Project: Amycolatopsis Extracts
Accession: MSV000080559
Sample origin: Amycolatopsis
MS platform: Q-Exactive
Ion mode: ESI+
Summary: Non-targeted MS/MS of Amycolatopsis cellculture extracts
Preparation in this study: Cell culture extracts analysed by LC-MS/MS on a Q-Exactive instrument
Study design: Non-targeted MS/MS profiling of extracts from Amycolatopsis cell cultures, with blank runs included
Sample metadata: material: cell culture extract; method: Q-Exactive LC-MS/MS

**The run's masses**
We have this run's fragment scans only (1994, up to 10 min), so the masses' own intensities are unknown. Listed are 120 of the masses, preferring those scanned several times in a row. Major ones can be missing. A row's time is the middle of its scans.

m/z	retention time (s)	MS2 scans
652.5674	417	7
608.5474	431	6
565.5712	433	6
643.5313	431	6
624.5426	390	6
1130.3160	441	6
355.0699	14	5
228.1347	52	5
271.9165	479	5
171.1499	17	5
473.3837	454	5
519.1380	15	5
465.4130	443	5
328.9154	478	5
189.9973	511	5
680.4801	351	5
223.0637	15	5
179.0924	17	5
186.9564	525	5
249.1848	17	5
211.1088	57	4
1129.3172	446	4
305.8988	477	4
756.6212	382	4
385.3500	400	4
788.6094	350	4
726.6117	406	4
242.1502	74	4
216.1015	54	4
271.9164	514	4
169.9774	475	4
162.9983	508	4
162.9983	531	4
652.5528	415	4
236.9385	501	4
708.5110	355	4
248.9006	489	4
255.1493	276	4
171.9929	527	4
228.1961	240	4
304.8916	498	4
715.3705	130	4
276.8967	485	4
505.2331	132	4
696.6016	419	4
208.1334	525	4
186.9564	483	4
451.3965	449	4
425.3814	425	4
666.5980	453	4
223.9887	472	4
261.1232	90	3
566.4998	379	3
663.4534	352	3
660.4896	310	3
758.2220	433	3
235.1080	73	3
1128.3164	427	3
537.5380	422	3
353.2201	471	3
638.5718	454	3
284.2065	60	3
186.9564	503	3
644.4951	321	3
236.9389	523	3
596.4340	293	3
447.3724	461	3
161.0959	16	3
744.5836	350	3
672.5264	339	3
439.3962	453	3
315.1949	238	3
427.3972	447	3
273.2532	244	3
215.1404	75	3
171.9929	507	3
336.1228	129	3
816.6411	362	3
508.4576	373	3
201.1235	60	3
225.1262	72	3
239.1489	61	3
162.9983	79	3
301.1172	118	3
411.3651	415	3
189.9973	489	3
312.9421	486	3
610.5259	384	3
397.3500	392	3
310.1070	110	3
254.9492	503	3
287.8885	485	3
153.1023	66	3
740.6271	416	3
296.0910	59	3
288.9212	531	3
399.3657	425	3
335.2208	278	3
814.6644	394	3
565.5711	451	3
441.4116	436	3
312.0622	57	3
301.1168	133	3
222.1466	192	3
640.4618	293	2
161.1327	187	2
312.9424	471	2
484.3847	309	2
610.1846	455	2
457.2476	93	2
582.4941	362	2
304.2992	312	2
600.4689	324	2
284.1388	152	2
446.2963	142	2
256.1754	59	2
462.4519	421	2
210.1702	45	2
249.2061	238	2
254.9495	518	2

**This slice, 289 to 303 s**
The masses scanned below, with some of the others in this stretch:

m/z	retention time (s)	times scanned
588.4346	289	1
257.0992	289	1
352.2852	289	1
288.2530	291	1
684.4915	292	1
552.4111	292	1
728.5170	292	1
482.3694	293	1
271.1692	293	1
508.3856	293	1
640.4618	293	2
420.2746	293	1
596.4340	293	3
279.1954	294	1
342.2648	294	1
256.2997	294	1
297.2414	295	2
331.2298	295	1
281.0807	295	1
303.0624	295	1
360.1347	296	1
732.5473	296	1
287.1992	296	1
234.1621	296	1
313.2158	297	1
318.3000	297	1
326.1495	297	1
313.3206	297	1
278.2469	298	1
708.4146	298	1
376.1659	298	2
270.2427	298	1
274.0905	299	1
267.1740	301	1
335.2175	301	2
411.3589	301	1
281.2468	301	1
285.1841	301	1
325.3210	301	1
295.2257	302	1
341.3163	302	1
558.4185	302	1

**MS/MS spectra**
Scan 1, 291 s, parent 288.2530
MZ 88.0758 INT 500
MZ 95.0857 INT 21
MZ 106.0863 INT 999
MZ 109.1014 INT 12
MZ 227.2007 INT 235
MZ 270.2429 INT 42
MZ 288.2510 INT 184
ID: [M+H]+ of C16H33NO3: Lauryl diethanolamide, CCCCCCCCCCCC(=O)N(CCO)CCO, or an isomer much like it. Confidence 0.99. Likely class: Fatty Acyls.
Candidates for C16H33NO3 [M+H]+, with the chance of each: Lauryl diethanolamide, CCCCCCCCCCCC(=O)N(CCO)CCO, p=16% | none of these, p=84%
Peak assignments: m/z 88.0758 C4H10NO+ | m/z 106.0863 C4H12NO2+ (loss of C12H22O) | m/z 227.2007 C14H27O2+ (loss of C2H7NO) | m/z 270.2429 C16H32NO2+ (loss of H2O) | m/z 288.2510 precursor

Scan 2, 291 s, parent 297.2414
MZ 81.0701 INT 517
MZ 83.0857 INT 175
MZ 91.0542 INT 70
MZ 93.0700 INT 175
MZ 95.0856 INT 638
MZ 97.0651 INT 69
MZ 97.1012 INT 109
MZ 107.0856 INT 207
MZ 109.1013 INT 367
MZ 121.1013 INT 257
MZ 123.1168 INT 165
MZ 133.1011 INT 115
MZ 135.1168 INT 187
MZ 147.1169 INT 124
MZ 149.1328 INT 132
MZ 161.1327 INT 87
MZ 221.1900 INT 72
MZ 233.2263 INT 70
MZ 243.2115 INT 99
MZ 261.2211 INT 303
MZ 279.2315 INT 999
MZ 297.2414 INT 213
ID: The ion is C18H33O3+. Confidence 1.00.
Peak assignments: m/z 81.0701 C6H9+ | m/z 83.0857 C6H11+ | m/z 91.0542 C7H7+ | m/z 93.0700 C7H9+ | m/z 95.0856 C7H11+ | m/z 97.0651 C6H9O+ | m/z 97.1012 C7H13+ | m/z 107.0856 C8H11+ (loss of C10H22O3) | m/z 109.1013 C8H13+ (loss of C10H20O3) | m/z 121.1013 C9H13+ (loss of C9H20O3) | m/z 123.1168 C9H15+ (loss of C9H18O3) | m/z 133.1011 C10H13+ | m/z 135.1168 C10H15+ (loss of C8H18O3) | m/z 147.1169 C11H15+ | m/z 149.1328 C11H17+ (loss of C7H16O3) | m/z 161.1327 C12H17+ | m/z 221.1900 C15H25O+ (loss of C3H8O2) | m/z 233.2263 C17H29+ (loss of CH2O2 + H2O) | m/z 243.2115 C18H27+ (loss of 3 H2O) | m/z 261.2211 C18H29O+ (loss of 2 H2O) | m/z 279.2315 C18H31O2+ (loss of H2O) | m/z 297.2414 precursor

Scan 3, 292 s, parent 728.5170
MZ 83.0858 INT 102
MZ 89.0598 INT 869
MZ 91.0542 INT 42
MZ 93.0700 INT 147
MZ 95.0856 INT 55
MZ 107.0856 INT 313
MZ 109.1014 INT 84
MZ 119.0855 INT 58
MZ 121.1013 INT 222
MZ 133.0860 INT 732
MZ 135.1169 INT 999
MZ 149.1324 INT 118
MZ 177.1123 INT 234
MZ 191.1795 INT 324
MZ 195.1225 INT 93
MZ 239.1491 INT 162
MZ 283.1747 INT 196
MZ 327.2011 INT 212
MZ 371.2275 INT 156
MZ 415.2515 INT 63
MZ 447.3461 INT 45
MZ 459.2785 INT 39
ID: Best ion formula, uncertain: C36H74NO13+. Another ion of the same compound would help confirm this. Confidence 0.55.
Peak assignments: m/z 83.0858 C6H11+ | m/z 89.0598 C4H9O2+ | m/z 91.0542 C7H7+ | m/z 93.0700 C7H9+ | m/z 95.0856 C7H11+ | m/z 107.0856 C8H11+ | m/z 109.1014 C8H13+ | m/z 119.0855 C9H11+ | m/z 121.1013 C9H13+ | m/z 133.0860 C6H13O3+ | m/z 135.1169 C10H15+ | m/z 149.1324 C11H17+ | m/z 177.1123 C8H17O4+ | m/z 191.1795 C14H23+ | m/z 195.1225 C8H19O5+ | m/z 239.1491 C10H23O6+ | m/z 283.1747 C12H27O7+ | m/z 327.2011 C14H31O8+ | m/z 371.2275 C16H35O9+ | m/z 415.2515 C18H39O10+

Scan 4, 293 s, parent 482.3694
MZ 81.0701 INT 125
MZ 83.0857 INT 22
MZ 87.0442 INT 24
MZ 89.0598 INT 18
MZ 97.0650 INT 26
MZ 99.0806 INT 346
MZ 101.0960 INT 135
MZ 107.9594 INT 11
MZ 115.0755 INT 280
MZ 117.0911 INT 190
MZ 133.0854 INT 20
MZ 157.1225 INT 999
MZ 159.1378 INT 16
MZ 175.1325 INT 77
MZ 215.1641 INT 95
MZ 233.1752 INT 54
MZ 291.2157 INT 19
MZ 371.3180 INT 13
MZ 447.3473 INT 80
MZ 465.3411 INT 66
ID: Likely formula C24H48O8 ([M+NH4]+, ion C24H52NO8+). Confidence 0.99.
Candidates for C24H48O8 [M+NH4]+, with the chance of each: C=CCOCC(C)OCC(C)OCC(C)OCC(C)OCC(C)OCC(C)OCC(C)O (in silico), p=16% | 1,5,9,13,17,21,25,29-octaoxacyclodotriacontane, C1COCCCOCCCOCCCOCCCOCCCOCCCOCCCOC1, p=5% | CCC(C)(C)C(=O)OCCCOCCCOCCCOCCCOCCCOCCCO, p=5% | none of these, p=74%
Peak assignments: m/z 81.0701 C6H9+ | m/z 99.0806 C6H11O+ | m/z 101.0960 C6H13O+ | m/z 115.0755 C6H11O2+ | m/z 117.0911 C6H13O2+ | m/z 157.1225 C9H17O2+ | m/z 175.1325 C9H19O3+ | m/z 215.1641 C12H23O3+ | m/z 233.1752 C12H25O4+ | m/z 465.3411 C24H49O8+ (loss of NH3)

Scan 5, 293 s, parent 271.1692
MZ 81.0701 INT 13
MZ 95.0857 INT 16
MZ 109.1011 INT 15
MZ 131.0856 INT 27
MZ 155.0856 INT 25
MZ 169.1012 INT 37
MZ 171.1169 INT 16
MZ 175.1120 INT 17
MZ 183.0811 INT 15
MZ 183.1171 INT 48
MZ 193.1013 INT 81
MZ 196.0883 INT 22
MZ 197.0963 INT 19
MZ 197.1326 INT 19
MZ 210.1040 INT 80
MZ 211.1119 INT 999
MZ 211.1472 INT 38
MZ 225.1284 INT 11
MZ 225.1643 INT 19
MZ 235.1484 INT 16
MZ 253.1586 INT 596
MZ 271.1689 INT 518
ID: Likely formula C18H22O2 ([M+H]+, ion C18H23O2+). Confidence 0.77.
Peak assignments: m/z 183.1171 C14H15+ (loss of C4H8O2) | m/z 193.1013 C15H13+ | m/z 211.1119 C15H15O+ (loss of C3H8O) | m/z 253.1586 C18H21O+ (loss of H2O) | m/z 271.1689 precursor

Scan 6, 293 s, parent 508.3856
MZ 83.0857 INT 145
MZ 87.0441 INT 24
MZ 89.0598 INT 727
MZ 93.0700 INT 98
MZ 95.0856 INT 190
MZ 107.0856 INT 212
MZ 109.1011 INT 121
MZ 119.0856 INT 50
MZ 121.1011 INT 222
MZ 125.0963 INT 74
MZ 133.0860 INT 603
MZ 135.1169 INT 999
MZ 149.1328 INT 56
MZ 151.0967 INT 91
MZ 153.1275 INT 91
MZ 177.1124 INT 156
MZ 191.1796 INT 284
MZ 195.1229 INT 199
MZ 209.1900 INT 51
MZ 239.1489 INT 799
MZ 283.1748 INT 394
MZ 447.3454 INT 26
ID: Likely formula C26H50O8 ([M+NH4]+, ion C26H54NO8+). Confidence 0.77.
Peak assignments: m/z 83.0857 C6H11+ | m/z 89.0598 C4H9O2+ | m/z 93.0700 C7H9+ | m/z 95.0856 C7H11+ | m/z 107.0856 C8H11+ | m/z 109.1011 C8H13+ | m/z 119.0856 C9H11+ | m/z 121.1011 C9H13+ | m/z 125.0963 C8H13O+ | m/z 133.0860 C6H13O3+ | m/z 135.1169 C10H15+ | m/z 149.1328 C11H17+ | m/z 151.0967 C6H15O4+ | m/z 153.1275 C10H17O+ | m/z 177.1124 C8H17O4+ | m/z 191.1796 C14H23+ | m/z 195.1229 C8H19O5+ | m/z 209.1900 C14H25O+ | m/z 239.1489 C10H23O6+ | m/z 283.1748 C12H27O7+

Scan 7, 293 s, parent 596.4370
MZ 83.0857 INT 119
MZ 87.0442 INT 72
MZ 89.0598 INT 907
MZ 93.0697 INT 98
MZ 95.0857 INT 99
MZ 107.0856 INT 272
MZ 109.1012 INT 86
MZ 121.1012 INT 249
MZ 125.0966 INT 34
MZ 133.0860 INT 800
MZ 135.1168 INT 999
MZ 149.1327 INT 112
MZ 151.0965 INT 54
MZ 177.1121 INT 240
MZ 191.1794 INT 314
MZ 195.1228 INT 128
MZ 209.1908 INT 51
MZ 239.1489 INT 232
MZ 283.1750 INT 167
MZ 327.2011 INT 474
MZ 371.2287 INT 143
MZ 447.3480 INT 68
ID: Best ion formula, uncertain: C30H62NO10+. Confidence 0.52.
Peak assignments: m/z 83.0857 C6H11+ | m/z 87.0442 C4H7O2+ | m/z 89.0598 C4H9O2+ | m/z 93.0697 C7H9+ | m/z 95.0857 C7H11+ | m/z 107.0856 C8H11+ | m/z 109.1012 C8H13+ | m/z 121.1012 C9H13+ | m/z 133.0860 C6H13O3+ | m/z 135.1168 C10H15+ | m/z 149.1327 C11H17+ | m/z 151.0965 C6H15O4+ | m/z 177.1121 C8H17O4+ | m/z 191.1794 C14H23+ | m/z 195.1228 C8H19O5+ | m/z 209.1908 C14H25O+ | m/z 239.1489 C10H23O6+ | m/z 283.1750 C12H27O7+ | m/z 327.2011 C14H31O8+ | m/z 371.2287 C16H35O9+ | m/z 447.3480 C28H47O4+

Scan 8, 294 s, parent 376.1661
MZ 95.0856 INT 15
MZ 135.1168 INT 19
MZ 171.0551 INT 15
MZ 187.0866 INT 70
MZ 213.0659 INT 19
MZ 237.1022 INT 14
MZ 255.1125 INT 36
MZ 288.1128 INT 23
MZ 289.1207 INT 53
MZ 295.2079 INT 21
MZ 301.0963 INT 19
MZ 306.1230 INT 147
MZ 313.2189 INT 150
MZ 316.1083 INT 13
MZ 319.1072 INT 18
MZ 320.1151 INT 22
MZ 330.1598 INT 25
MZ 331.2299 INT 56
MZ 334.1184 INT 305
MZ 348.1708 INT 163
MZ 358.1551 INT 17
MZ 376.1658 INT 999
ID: Likely formula C22H21N3O3 ([M+H]+, ion C22H22N3O3+). Confidence 0.81.
Peak assignments: m/z 95.0856 C7H11+ | m/z 135.1168 C10H15+ | m/z 171.0551 C10H7N2O+ | m/z 187.0866 C11H11N2O+ (loss of C11H11NO2) | m/z 213.0659 C12H9N2O2+ (loss of C10H13NO) | m/z 237.1022 C15H13N2O+ (loss of C7H9NO2) | m/z 255.1125 C15H15N2O2+ (loss of C7H7NO) | m/z 288.1128 C18H14N3O+ (loss of C4H8O2) | m/z 301.0963 C19H13N2O2+ (loss of C3H9NO) | m/z 306.1230 C18H16N3O2+ (loss of C4H6O) | m/z 316.1083 C19H14N3O2+ (loss of C3H8O) | m/z 319.1072 C19H15N2O3+ (loss of C3H7N) | m/z 330.1598 C21H20N3O+ (loss of CH2O2) | m/z 334.1184 C19H16N3O3+ (loss of C3H6) | m/z 348.1708 C21H22N3O2+ (loss of CO) | m/z 358.1551 C22H20N3O2+ (loss of H2O) | m/z 376.1658 precursor

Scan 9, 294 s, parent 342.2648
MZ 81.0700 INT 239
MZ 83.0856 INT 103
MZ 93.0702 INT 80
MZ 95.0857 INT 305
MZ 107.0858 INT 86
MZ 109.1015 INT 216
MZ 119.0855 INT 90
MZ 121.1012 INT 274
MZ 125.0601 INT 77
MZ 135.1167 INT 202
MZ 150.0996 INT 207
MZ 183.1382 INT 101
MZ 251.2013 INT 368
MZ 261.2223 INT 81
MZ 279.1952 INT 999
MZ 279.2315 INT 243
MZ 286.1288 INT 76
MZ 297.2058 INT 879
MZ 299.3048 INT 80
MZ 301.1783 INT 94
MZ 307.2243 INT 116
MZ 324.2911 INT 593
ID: Best ion formula, uncertain: C19H36NO4+. Confidence 0.84.
Peak assignments: m/z 81.0700 C6H9+ | m/z 83.0856 C6H11+ | m/z 93.0702 C7H9+ | m/z 95.0857 C7H11+ | m/z 107.0858 C8H11+ | m/z 109.1015 C8H13+ | m/z 119.0855 C9H11+ | m/z 121.1012 C9H13+ | m/z 125.0601 C7H9O2+ | m/z 135.1167 C10H15+ | m/z 183.1382 C11H19O2+ (loss of C8H17NO2) | m/z 251.2013 C16H27O2+ (loss of C3H9NO2) | m/z 261.2223 C18H29O+ | m/z 279.1952 C17H27O3+ | m/z 279.2315 C18H31O2+ (loss of CH5NO2) | m/z 297.2058 C17H29O4+ (loss of C2H7N)

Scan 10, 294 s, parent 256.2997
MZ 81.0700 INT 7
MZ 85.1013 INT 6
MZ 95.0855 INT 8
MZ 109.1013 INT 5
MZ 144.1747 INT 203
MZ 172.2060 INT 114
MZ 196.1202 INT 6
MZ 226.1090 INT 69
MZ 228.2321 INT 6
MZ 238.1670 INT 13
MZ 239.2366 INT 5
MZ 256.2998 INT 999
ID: The ion is C17H38N+. Confidence 1.00. Likely class: Organonitrogen compounds.
Peak assignments: m/z 144.1747 C9H22N+ (loss of C8H16) | m/z 172.2060 C11H26N+ (loss of C6H12) | m/z 256.2998 precursor

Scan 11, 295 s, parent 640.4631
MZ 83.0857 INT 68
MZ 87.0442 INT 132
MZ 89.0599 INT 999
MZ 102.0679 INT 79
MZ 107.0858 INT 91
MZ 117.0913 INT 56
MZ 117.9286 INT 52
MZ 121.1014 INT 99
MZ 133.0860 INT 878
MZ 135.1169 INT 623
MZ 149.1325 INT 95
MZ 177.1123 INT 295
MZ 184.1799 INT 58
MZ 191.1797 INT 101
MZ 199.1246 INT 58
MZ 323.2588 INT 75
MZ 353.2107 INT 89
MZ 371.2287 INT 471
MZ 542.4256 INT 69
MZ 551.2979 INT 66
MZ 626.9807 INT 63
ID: Best ion formula, uncertain: C32H66NO11+. The call may need more than this one scan. Confidence 0.59.
Peak assignments: m/z 83.0857 C6H11+ | m/z 87.0442 C4H7O2+ | m/z 89.0599 C4H9O2+ | m/z 107.0858 C8H11+ | m/z 117.0913 C6H13O2+ | m/z 121.1014 C9H13+ | m/z 133.0860 C6H13O3+ | m/z 135.1169 C10H15+ | m/z 149.1325 C11H17+ | m/z 177.1123 C8H17O4+ | m/z 191.1797 C14H23+ | m/z 323.2588 C20H35O3+ | m/z 371.2287 C16H35O9+

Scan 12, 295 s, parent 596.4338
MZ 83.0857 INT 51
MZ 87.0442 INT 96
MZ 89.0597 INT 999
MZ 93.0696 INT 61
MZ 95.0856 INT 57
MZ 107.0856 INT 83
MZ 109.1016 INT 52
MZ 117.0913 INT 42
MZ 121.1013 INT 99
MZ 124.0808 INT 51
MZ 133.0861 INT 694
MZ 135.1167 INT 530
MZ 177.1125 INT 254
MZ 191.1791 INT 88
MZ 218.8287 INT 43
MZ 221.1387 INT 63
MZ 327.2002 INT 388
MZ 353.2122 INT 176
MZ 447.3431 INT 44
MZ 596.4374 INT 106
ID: Best ion formula, uncertain: C30H62NO10+. Confidence 0.52.
Peak assignments: m/z 83.0857 C6H11+ | m/z 87.0442 C4H7O2+ | m/z 89.0597 C4H9O2+ | m/z 93.0696 C7H9+ | m/z 95.0856 C7H11+ | m/z 107.0856 C8H11+ | m/z 109.1016 C8H13+ | m/z 117.0913 C6H13O2+ | m/z 121.1013 C9H13+ | m/z 133.0861 C6H13O3+ | m/z 135.1167 C10H15+ | m/z 177.1125 C8H17O4+ | m/z 191.1791 C14H23+ | m/z 221.1387 C10H21O5+ | m/z 327.2002 C14H31O8+ | m/z 596.4374 precursor

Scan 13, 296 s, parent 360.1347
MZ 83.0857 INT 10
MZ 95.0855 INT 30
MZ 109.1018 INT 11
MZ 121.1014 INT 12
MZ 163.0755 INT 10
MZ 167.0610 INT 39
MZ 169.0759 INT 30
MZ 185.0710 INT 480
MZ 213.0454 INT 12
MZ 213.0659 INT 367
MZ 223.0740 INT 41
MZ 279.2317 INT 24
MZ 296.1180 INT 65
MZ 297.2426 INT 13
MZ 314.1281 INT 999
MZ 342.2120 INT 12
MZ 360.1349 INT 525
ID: The ion is C21H18N3O3+. Confidence 1.00. Likely class: Carboxylic acids and derivatives.
Peak assignments: m/z 185.0710 C11H9N2O+ (loss of C10H9NO2) | m/z 213.0659 C12H9N2O2+ (loss of C9H9NO) | m/z 296.1180 C20H14N3+ (loss of CH2O2 + H2O) | m/z 314.1281 C20H16N3O+ (loss of CH2O2) | m/z 360.1349 precursor

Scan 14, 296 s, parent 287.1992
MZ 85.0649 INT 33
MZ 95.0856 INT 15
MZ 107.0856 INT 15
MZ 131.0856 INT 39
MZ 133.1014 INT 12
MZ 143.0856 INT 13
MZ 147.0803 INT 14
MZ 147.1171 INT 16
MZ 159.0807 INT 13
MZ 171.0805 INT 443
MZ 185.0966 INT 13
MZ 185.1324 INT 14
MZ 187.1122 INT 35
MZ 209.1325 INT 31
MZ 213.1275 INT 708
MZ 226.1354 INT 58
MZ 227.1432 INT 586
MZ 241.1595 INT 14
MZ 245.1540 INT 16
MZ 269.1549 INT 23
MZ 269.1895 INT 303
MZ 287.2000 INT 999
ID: Likely formula C19H26O2 ([M+H]+, ion C19H27O2+). Confidence 0.92. Likely class: Prenol lipids.
Candidates for C19H26O2 [M+H]+, with the chance of each: 19-Nor-4-hydroxyabieta-8,11,13-trien-7-one, CC(C)c1ccc2c(c1)C(=O)CC1C(C)(O)CCCC21C, p=40% | 1,12-dihydroxy-20-norabieta-5(10),8,11,13-tetraene, CC(C)c1cc2c(cc1O)C1=C(CC2)C(C)(C)CCC1O, p=10% | COc1cc2c(cc1C(C)C)C=C1C(C)(O)CCCC12C, p=6% | none of these, p=44%
Peak assignments: m/z 85.0649 C5H9O+ | m/z 131.0856 C10H11+ (loss of C9H16O2) | m/z 171.0805 C12H11O+ (loss of C7H16O) | m/z 187.1122 C13H15O+ (loss of C6H12O) | m/z 209.1325 C16H17+ | m/z 213.1275 C15H17O+ (loss of C4H10O) | m/z 227.1432 C16H19O+ (loss of C3H8O) | m/z 269.1895 C19H25O+ (loss of H2O) | m/z 287.2000 precursor

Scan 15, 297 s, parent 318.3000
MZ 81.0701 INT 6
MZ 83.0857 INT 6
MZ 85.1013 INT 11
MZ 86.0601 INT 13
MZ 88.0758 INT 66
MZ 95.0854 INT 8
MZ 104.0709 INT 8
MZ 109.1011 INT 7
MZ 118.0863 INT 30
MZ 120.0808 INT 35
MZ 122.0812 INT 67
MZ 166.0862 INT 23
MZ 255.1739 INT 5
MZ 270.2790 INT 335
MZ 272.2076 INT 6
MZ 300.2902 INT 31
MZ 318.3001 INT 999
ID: The ion is C18H40NO3+. Confidence 0.99.
Candidates for C18H39NO3 [M+H]+, with the chance of each: N,N-bis(2-hydroxyethyl)tetradecan-1-amine oxide, CCCCCCCCCCCCCC[N+]([O-])(CCO)CCO, p=27% | none of these, p=73%
Peak assignments: m/z 88.0758 C4H10NO+ | m/z 118.0863 C5H12NO2+ | m/z 122.0812 C4H12NO3+ (loss of C14H28) | m/z 270.2790 C17H36NO+ (loss of CH4O2) | m/z 300.2902 C18H38NO2+ (loss of H2O) | m/z 318.3001 precursor

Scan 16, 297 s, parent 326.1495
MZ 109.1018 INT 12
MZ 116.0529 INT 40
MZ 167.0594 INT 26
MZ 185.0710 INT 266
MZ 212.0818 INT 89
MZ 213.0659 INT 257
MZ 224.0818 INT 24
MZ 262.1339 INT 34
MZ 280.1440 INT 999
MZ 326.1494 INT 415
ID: Likely formula C18H19N3O3 ([M+H]+, ion C18H20N3O3+). Confidence 1.00.
Candidates for C18H19N3O3 [M+H]+, with the chance of each: CCC(C)C(NC(=O)c1cc2c(cn1)[nH]c1ccccc12)C(=O)O, p=5% | CC(C)CC(NC(=O)c1nccc2c1[nH]c1ccccc12)C(=O)O (in silico), p=4% | CC(C)CC(NC(=O)c1cc2c(cn1)[nH]c1ccccc12)C(=O)O, p=3% | none of these, p=88%
Peak assignments: m/z 185.0710 C11H9N2O+ (loss of C7H11NO2) | m/z 212.0818 C12H10N3O+ (loss of C6H10O2) | m/z 213.0659 C12H9N2O2+ (loss of C6H11NO) | m/z 280.1440 C17H18N3O+ (loss of CH2O2) | m/z 326.1494 precursor

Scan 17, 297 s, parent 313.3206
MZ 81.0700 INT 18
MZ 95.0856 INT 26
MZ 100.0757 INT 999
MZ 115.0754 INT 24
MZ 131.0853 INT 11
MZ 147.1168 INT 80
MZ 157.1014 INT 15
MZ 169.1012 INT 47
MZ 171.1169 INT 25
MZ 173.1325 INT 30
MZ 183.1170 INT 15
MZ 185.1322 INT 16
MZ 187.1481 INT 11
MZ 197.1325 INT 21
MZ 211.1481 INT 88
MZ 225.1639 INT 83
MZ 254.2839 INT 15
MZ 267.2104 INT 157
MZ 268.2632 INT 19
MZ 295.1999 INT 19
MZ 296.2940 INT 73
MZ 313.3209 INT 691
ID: Best ion formula, uncertain: C19H41N2O+. The call may need more than this one scan. Confidence 0.59.
Peak assignments: m/z 100.0757 C5H10NO+ | m/z 147.1168 C11H15+ | m/z 296.2940 C19H38NO+ (loss of NH3) | m/z 313.3209 precursor

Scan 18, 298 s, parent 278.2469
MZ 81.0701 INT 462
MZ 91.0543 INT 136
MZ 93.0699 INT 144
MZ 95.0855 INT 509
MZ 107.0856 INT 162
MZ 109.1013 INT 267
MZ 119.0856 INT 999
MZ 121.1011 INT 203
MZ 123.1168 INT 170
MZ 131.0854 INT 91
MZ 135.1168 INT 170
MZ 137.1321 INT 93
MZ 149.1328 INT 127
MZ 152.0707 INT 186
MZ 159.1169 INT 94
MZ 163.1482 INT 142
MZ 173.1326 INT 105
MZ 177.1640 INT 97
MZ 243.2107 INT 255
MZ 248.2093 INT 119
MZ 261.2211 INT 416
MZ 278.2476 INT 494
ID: The ion is C18H32NO+. Confidence 0.94.
Peak assignments: m/z 81.0701 C6H9+ (loss of C12H23NO) | m/z 91.0543 C7H7+ (loss of C11H25NO) | m/z 93.0699 C7H9+ (loss of C11H23NO) | m/z 95.0855 C7H11+ (loss of C11H21NO) | m/z 107.0856 C8H11+ (loss of C10H21NO) | m/z 109.1013 C8H13+ (loss of C10H19NO) | m/z 119.0856 C9H11+ (loss of C9H21NO) | m/z 121.1011 C9H13+ (loss of C9H19NO) | m/z 123.1168 C9H15+ (loss of C9H17NO) | m/z 131.0854 C10H11+ | m/z 135.1168 C10H15+ (loss of C8H17NO) | m/z 137.1321 C10H17+ (loss of C8H15NO) | m/z 149.1328 C11H17+ (loss of C7H15NO) | m/z 163.1482 C12H19+ (loss of C6H13NO) | m/z 177.1640 C13H21+ (loss of C5H11NO) | m/z 243.2107 C18H27+ (loss of H2O + NH3) | m/z 261.2211 C18H29O+ (loss of NH3) | m/z 278.2476 precursor

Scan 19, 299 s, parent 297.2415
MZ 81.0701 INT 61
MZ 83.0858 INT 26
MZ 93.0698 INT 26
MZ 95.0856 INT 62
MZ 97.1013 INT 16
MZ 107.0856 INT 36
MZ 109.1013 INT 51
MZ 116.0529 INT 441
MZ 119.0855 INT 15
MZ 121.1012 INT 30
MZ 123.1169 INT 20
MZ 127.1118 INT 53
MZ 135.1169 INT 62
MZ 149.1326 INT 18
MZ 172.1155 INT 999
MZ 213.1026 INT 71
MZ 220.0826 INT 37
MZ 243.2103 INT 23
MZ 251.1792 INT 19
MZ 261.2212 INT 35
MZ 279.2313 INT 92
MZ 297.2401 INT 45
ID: Likely formula C18H32O3 ([M+H]+, ion C18H33O3+). Much of the strong signal is not assigned to this ion.

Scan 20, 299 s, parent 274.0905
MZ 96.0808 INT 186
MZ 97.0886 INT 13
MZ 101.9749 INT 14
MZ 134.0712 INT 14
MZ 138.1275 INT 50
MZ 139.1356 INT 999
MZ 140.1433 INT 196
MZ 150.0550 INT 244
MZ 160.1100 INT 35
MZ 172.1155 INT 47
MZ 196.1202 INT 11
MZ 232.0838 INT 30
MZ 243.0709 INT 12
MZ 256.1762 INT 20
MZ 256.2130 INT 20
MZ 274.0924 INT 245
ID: Low-mass fragments fit 96.0808 C6H10N+.

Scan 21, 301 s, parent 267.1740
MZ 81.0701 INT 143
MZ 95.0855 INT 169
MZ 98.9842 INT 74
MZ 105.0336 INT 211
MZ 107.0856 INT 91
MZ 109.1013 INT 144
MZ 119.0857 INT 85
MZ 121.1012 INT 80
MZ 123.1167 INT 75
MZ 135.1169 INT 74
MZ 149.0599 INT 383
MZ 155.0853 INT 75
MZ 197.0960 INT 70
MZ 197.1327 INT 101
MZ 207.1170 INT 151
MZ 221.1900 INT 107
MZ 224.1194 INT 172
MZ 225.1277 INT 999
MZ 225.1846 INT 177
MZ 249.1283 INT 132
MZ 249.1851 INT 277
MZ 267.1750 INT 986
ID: Best ion formula, uncertain: C19H23O+. Confidence 0.69.
Candidates for C19H24O2 [M+H-H2O]+, with the chance of each: Methyltrienolone, CC1(O)CCC2C3CCC4=CC(=O)CCC4=C3C=CC21C, p=25% | none of these, p=75%
Peak assignments: m/z 81.0701 C6H9+ (loss of C13H14O) | m/z 95.0855 C7H11+ (loss of C12H12O) | m/z 105.0336 C7H5O+ (loss of C12H18) | m/z 107.0856 C8H11+ (loss of C11H12O) | m/z 109.1013 C8H13+ (loss of C11H10O) | m/z 119.0857 C9H11+ (loss of C10H12O) | m/z 121.1012 C9H13+ (loss of C10H10O) | m/z 123.1167 C9H15+ (loss of C10H8O) | m/z 135.1169 C10H15+ (loss of C9H8O) | m/z 155.0853 C12H11+ (loss of C7H12O) | m/z 197.0960 C14H13O+ (loss of C5H10) | m/z 197.1327 C15H17+ (loss of C4H6O) | m/z 207.1170 C16H15+ (loss of C3H8O) | m/z 224.1194 C16H16O+• | m/z 225.1277 C16H17O+ (loss of C3H6) | m/z 267.1750 precursor

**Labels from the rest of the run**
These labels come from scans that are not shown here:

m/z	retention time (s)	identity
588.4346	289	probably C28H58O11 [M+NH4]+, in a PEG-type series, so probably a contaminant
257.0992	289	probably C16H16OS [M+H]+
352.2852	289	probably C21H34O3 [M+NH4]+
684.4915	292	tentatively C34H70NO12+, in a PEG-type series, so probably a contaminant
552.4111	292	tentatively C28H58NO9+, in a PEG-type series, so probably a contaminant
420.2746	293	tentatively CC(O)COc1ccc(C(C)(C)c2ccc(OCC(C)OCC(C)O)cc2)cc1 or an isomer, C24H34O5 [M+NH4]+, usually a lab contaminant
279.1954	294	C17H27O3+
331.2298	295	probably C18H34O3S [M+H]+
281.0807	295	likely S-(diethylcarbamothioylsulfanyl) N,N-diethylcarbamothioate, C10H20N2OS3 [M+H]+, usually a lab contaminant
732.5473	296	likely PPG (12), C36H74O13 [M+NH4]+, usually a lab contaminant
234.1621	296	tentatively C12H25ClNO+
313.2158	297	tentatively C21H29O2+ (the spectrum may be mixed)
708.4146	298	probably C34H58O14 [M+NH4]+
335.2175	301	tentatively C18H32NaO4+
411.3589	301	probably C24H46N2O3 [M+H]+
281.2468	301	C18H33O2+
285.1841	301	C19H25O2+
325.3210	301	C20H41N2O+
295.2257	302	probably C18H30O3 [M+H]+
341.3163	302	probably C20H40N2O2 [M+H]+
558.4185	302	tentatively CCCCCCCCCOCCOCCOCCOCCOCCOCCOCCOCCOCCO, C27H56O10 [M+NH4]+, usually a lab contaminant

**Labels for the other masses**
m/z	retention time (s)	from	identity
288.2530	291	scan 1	Lauryl diethanolamide or an isomer, C16H33NO3 [M+H]+, usually a lab contaminant
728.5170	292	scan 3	tentatively C36H74NO13+, in a PEG-type series, so probably a contaminant
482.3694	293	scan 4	probably C24H48O8 [M+NH4]+
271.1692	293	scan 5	probably C18H22O2 [M+H]+
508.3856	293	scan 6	probably C26H50O8 [M+NH4]+, in a PEG-type series, so probably a contaminant
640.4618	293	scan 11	tentatively C32H66NO11+, in a PEG-type series, so probably a contaminant
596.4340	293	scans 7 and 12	tentatively C30H62NO10+, in a PEG-type series, so probably a contaminant
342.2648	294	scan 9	tentatively C19H36NO4+
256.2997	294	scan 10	C17H38N+
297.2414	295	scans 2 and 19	probably C18H32O3 [M+H]+ (the spectrum may be mixed)
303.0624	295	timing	probably [M+Na]+ of the molecule that gives 281.0807 (C10H20N2OS3), usually a lab contaminant
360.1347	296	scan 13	C21H18N3O3+
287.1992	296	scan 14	probably C19H26O2 [M+H]+
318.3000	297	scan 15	C18H40NO3+
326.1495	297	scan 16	probably C18H19N3O3 [M+H]+
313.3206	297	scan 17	tentatively C19H41N2O+
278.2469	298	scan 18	C18H32NO+
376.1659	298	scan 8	probably C22H21N3O3 [M+H]+
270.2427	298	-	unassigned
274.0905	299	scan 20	unassigned
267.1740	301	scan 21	tentatively C19H23O+

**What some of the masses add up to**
- At 295 s, 2 masses probably come from one molecule, likely S-(diethylcarbamothioylsulfanyl) N,N-diethylcarbamothioate (C10H20N2OS3), usually a lab contaminant: 281.0807 [M+H]+ and 303.0624 [M+Na]+.